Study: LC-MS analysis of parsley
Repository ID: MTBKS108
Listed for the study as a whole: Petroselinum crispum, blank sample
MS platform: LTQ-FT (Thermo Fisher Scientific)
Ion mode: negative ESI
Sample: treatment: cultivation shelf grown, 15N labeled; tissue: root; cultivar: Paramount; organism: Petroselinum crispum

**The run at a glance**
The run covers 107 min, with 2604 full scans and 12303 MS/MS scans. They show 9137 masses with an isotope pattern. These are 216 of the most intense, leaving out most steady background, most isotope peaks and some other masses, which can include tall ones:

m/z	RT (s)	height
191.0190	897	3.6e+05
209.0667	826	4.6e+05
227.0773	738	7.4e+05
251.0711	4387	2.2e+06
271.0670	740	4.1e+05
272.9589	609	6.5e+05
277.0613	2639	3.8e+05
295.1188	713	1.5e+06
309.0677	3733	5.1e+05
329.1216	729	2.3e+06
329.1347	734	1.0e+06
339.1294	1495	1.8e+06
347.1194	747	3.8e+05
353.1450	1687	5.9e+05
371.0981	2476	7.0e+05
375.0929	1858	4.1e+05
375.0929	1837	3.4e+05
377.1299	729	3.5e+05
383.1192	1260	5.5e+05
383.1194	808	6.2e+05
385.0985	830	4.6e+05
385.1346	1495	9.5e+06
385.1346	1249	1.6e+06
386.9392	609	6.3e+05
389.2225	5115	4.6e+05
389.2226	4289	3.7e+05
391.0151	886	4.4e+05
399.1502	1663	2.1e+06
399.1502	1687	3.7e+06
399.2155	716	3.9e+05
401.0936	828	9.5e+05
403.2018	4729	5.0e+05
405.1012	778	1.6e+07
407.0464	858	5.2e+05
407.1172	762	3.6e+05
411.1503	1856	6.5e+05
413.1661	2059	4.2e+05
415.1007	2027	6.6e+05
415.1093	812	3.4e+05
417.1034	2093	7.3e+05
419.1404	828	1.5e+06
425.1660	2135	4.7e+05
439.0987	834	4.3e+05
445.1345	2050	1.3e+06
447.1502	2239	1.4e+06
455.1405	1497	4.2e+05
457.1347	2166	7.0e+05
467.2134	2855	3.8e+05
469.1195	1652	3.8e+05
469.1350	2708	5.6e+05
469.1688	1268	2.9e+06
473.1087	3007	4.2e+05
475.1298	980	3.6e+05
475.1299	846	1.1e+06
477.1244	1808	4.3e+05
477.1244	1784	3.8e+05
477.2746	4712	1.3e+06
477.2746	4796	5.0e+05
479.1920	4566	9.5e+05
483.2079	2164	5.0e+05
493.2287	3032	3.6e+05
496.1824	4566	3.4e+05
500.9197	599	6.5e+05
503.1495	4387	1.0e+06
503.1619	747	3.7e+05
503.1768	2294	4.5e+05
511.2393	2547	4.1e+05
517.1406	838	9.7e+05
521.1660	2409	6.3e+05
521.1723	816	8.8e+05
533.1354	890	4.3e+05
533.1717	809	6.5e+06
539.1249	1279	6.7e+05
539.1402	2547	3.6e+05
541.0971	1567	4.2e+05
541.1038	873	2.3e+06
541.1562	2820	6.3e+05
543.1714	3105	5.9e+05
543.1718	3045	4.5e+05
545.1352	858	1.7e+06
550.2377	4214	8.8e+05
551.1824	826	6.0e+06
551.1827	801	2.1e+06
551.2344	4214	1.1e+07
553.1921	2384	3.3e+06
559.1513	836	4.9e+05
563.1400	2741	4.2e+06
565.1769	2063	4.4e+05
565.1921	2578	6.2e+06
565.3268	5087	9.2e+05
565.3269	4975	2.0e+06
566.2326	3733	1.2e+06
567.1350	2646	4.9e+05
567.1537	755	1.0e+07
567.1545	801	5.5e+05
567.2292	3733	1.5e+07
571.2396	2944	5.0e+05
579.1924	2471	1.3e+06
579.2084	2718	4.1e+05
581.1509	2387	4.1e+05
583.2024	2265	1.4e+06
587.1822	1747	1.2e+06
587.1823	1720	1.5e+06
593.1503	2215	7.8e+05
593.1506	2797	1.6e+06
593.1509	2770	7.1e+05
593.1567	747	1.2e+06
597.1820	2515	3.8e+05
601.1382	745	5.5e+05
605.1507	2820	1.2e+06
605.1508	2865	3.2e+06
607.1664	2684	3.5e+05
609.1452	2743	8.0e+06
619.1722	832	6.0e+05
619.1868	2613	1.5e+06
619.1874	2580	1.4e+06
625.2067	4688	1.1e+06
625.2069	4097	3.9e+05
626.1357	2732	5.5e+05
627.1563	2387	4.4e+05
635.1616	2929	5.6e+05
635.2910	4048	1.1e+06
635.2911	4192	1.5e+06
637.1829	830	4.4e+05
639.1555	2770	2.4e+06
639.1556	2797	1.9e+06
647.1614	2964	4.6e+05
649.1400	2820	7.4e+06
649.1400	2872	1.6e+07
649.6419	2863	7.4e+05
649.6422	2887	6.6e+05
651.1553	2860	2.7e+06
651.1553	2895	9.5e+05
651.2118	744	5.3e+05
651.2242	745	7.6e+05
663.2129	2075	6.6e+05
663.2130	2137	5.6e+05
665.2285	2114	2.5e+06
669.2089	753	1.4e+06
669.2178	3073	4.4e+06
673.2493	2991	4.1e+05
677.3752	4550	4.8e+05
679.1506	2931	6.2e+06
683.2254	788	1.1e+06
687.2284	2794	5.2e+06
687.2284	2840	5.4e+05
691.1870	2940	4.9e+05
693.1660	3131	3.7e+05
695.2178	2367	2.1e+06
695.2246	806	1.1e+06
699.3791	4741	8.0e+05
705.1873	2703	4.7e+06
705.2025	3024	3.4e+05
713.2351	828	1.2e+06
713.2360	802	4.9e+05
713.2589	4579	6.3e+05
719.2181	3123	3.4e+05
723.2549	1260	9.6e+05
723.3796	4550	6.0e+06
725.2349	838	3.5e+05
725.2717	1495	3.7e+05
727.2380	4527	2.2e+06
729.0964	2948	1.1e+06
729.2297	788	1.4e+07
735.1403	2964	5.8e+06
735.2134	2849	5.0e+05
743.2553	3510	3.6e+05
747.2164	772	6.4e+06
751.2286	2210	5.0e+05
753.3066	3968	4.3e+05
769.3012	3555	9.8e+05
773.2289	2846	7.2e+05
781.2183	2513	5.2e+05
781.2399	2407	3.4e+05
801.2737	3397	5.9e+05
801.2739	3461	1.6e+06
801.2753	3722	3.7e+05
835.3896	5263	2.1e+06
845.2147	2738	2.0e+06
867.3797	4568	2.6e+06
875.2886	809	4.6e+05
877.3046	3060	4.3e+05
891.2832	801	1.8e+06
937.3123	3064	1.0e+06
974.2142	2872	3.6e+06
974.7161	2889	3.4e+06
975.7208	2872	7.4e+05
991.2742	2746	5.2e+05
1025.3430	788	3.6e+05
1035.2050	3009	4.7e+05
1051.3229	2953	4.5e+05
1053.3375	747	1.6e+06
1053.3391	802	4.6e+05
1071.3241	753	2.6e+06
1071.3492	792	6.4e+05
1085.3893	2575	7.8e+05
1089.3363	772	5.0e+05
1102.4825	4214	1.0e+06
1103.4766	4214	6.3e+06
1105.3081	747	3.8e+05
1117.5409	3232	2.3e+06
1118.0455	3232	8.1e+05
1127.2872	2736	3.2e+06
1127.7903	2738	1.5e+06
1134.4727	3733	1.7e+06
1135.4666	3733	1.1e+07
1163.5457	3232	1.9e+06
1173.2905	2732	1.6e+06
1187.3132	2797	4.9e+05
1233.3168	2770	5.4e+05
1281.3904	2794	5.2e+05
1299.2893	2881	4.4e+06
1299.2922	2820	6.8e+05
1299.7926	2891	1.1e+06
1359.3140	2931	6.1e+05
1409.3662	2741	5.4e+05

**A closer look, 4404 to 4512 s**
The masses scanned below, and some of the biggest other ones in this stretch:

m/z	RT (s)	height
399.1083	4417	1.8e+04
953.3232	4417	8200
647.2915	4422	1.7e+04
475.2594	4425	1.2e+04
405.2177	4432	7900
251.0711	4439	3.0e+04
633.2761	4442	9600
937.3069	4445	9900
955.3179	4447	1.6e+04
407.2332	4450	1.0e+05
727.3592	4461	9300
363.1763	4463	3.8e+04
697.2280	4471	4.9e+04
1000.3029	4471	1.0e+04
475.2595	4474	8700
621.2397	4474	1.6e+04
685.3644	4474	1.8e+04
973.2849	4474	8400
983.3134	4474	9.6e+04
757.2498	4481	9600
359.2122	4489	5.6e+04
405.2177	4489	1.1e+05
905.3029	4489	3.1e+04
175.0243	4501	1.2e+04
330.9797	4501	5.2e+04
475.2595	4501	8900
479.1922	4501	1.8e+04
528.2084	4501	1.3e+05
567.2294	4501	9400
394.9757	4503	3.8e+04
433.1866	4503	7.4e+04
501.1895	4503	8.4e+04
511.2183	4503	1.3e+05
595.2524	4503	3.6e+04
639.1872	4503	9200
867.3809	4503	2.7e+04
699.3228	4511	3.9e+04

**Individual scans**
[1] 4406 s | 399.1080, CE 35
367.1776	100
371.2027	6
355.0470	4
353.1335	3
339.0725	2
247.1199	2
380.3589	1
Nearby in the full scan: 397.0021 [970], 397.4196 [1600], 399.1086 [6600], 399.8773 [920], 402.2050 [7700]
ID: Ion formula probably C21H19O8-. Some main peaks are unassigned, so the spectrum may be mixed.

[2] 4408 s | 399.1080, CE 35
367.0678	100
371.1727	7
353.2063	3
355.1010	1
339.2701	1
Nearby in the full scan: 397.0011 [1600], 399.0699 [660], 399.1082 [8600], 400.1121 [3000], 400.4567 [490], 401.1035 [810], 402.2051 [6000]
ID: Ion formula probably C21H19O8-. Some main peaks are unassigned, so the spectrum may be mixed.

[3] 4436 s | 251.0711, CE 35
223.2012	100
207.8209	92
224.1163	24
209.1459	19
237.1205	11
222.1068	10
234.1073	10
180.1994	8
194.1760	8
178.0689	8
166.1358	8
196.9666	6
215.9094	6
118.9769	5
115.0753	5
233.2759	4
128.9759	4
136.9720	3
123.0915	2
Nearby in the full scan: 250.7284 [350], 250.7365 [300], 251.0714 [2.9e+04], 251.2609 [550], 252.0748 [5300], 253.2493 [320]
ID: Ion formula probably C16H11O3-. A better scan would help confirm this. Some main peaks are unassigned, so the spectrum may be mixed.

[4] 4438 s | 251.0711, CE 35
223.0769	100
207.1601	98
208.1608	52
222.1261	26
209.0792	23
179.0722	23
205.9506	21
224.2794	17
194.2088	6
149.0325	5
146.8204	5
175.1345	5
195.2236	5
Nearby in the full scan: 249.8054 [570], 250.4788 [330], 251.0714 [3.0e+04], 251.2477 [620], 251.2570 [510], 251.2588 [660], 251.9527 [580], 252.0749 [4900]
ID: Ion formula probably C16H11O3-.

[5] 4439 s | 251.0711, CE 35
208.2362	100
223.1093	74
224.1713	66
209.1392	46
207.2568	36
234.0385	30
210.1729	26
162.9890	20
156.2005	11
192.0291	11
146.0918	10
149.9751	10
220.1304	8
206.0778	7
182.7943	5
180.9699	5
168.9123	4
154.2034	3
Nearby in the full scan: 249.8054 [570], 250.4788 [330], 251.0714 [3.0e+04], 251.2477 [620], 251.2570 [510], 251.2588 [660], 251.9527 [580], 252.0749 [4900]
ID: Ion formula probably C16H11O3-. A better scan would help confirm this. Some main peaks are unassigned, so the spectrum may be mixed.

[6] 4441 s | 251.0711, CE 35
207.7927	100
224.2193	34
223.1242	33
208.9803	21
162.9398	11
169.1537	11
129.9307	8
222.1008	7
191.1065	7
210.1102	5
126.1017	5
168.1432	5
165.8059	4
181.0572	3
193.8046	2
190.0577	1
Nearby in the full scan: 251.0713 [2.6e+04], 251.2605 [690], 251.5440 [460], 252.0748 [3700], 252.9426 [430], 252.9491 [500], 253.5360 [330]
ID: Ion formula probably C16H11O3-. A better scan would help confirm this. Some main peaks are unassigned, so the spectrum may be mixed.

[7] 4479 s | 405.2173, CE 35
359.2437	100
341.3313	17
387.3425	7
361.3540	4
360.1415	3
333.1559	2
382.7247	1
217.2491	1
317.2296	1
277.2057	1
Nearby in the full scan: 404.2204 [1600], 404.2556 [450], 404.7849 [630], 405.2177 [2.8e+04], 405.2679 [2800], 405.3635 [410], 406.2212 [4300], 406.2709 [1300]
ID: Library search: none. Formula candidates: C17H33N4O5S-, score 0.08.

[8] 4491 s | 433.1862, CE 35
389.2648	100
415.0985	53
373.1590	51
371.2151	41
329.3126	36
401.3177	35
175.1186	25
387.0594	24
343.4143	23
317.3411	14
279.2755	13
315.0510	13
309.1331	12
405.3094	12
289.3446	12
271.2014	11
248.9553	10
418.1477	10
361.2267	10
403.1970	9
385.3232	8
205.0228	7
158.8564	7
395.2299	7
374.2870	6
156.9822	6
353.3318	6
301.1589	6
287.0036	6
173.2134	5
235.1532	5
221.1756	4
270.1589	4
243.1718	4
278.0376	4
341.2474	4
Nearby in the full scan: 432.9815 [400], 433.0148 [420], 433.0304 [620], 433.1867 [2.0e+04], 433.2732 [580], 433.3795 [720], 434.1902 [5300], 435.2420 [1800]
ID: Fragment formulas: 309.1331 C16H21O6-, 301.1589 C22H21O-. Ion formula probably C23H29O8-. Some main peaks are unassigned, so the spectrum may be mixed.

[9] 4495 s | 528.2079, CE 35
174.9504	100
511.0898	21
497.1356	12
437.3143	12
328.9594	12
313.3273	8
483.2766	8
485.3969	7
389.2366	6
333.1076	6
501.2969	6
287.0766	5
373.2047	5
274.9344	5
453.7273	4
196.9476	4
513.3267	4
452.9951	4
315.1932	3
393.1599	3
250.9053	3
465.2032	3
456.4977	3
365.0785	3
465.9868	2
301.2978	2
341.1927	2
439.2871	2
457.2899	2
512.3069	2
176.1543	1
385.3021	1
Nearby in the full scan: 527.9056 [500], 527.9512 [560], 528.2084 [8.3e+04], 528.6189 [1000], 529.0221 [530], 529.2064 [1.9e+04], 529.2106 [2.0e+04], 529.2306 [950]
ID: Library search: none. Formula candidates: C20H40N3O7P2S-, score 0.23.

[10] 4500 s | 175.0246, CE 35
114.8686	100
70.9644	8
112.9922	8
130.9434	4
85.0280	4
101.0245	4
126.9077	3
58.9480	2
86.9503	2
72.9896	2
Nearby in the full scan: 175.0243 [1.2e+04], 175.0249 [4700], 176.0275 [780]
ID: Ion formula C6H7O6-; adduct and structure open. Some main peaks are unassigned, so the spectrum may be mixed.

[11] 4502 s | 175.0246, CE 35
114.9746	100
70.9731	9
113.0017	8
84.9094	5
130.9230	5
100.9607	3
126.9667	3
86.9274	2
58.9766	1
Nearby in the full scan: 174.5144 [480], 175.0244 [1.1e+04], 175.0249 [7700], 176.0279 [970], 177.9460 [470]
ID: Ion formula probably C6H7O6-. A better scan would help confirm this. Some main peaks are unassigned, so the spectrum may be mixed.

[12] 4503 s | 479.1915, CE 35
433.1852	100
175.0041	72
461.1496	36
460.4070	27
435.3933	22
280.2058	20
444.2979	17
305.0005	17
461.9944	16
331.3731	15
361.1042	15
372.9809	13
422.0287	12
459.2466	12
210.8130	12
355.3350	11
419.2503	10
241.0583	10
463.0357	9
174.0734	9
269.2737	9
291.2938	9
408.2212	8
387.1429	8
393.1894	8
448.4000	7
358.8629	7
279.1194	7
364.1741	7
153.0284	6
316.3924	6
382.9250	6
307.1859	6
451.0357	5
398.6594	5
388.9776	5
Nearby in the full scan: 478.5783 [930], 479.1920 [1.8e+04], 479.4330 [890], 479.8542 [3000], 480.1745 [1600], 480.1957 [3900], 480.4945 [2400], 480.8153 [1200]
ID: Appears at about the same time as scan 8, and the two masses fit one molecule, C23H30O8, as [M-H]- there and [M+HCOO]- here. So this ion is probably C24H31O10-.

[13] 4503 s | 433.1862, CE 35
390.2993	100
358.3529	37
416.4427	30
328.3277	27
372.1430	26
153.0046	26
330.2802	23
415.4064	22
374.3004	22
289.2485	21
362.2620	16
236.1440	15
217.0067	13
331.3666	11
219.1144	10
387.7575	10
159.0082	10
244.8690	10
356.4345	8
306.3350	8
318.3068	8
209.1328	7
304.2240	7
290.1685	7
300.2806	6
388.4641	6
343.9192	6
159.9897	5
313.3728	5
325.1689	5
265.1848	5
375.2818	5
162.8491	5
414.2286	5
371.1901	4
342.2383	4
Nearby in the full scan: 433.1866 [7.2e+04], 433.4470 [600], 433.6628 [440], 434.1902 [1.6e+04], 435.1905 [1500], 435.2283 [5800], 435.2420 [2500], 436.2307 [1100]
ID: Ion formula probably C23H29O8-. Some main peaks are unassigned, so the spectrum may be mixed.

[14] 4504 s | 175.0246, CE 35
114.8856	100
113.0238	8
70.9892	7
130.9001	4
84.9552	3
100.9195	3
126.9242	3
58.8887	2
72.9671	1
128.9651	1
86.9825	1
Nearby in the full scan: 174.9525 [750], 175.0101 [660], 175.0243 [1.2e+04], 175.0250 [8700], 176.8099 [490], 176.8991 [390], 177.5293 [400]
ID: Ion C6H7O6-, likely [M-H]- of C6H8O6; structure open. Some main peaks are unassigned, so the spectrum may be mixed.

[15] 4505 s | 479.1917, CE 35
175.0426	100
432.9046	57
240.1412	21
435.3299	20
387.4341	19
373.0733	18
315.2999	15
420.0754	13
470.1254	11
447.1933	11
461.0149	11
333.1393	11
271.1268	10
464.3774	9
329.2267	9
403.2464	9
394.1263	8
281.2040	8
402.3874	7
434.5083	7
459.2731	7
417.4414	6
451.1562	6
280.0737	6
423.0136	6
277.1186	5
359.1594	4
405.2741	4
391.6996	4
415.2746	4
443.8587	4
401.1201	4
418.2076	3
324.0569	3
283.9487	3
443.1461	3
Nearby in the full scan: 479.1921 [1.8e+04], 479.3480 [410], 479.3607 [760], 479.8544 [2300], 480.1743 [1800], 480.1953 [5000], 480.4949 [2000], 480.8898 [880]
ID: This mass peaks at the same time as that of scan 8, and together they fit one molecule, C23H30O8, as [M-H]- there and [M+HCOO]- here. The ion is then C24H31O10-.

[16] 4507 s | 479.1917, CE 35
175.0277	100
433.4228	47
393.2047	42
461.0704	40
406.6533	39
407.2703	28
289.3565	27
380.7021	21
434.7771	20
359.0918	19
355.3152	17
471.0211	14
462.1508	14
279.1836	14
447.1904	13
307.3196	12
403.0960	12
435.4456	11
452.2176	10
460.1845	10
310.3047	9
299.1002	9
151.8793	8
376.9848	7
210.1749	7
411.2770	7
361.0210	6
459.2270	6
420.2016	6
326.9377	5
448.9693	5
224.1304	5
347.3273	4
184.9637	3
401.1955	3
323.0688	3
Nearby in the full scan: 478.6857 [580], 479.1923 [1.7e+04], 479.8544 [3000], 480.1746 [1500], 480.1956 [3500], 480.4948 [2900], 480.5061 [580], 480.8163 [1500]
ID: This mass peaks at the same time as that of scan 8, and together they fit one molecule, C23H30O8, as [M-H]- there and [M+HCOO]- here. That would make the ion C24H31O10-.

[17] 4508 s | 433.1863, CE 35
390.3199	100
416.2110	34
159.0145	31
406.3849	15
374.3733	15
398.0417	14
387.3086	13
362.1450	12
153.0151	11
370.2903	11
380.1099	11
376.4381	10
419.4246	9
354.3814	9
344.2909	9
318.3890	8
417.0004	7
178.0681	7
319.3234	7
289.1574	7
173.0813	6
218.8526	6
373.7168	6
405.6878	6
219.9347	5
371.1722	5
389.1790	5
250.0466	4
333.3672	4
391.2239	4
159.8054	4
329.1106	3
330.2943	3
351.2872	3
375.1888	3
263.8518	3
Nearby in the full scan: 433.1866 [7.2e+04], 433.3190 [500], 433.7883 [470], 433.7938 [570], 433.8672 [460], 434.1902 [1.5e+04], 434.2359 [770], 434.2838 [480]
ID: Ion formula probably C23H29O8-. This ion alone may not settle the call. Some main peaks are unassigned, so the spectrum may be mixed.

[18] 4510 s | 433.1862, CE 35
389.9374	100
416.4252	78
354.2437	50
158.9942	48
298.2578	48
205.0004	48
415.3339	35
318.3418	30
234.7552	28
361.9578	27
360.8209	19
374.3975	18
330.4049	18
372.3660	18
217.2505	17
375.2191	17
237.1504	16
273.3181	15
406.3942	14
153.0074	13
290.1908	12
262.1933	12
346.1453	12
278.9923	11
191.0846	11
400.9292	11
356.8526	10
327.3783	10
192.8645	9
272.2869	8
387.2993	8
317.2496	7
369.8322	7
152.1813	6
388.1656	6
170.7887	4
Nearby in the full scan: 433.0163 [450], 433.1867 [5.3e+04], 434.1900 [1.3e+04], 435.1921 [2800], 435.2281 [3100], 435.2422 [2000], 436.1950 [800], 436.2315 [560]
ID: Assigned product ions: 237.1504 C14H21O3-, 158.9942 C5H3O6-. Ion formula probably C23H29O8-. Some main peaks are unassigned, so the spectrum may be mixed.

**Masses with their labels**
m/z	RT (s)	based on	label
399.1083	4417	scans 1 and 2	tentatively C21H19O8- (the spectrum may be mixed)
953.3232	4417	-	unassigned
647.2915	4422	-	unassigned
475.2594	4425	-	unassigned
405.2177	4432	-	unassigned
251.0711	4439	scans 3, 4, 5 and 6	tentatively C16H11O3- (the spectrum may be mixed)
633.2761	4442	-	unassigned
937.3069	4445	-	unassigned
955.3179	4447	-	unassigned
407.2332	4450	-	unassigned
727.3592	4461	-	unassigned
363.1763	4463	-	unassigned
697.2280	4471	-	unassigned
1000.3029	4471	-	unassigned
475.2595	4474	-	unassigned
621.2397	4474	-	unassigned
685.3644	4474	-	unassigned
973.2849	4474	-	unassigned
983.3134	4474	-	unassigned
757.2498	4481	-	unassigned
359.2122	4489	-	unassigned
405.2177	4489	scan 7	unassigned
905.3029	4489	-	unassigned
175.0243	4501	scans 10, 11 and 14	probably C6H8O6 [M-H]- (the spectrum may be mixed)
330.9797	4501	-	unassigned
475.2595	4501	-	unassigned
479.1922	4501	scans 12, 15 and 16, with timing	probably [M+HCOO]- of the molecule that gives 433.1866 (tentatively C23H30O8)
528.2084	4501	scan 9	unassigned
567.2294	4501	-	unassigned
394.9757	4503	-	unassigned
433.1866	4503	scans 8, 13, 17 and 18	tentatively C23H29O8- (the spectrum may be mixed), which with 479.1922 and 867.3809 fits [M-H]- of C23H30O8
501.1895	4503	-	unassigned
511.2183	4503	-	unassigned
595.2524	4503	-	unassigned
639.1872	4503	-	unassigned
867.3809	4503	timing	probably [2M-H]- of the molecule that gives 433.1866 (tentatively C23H30O8)
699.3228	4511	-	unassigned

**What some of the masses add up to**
- At 4503 s, 3 masses probably come from one molecule, C23H30O8: 433.1866 [M-H]-, 479.1922 [M+HCOO]- and 867.3809 [2M-H]-.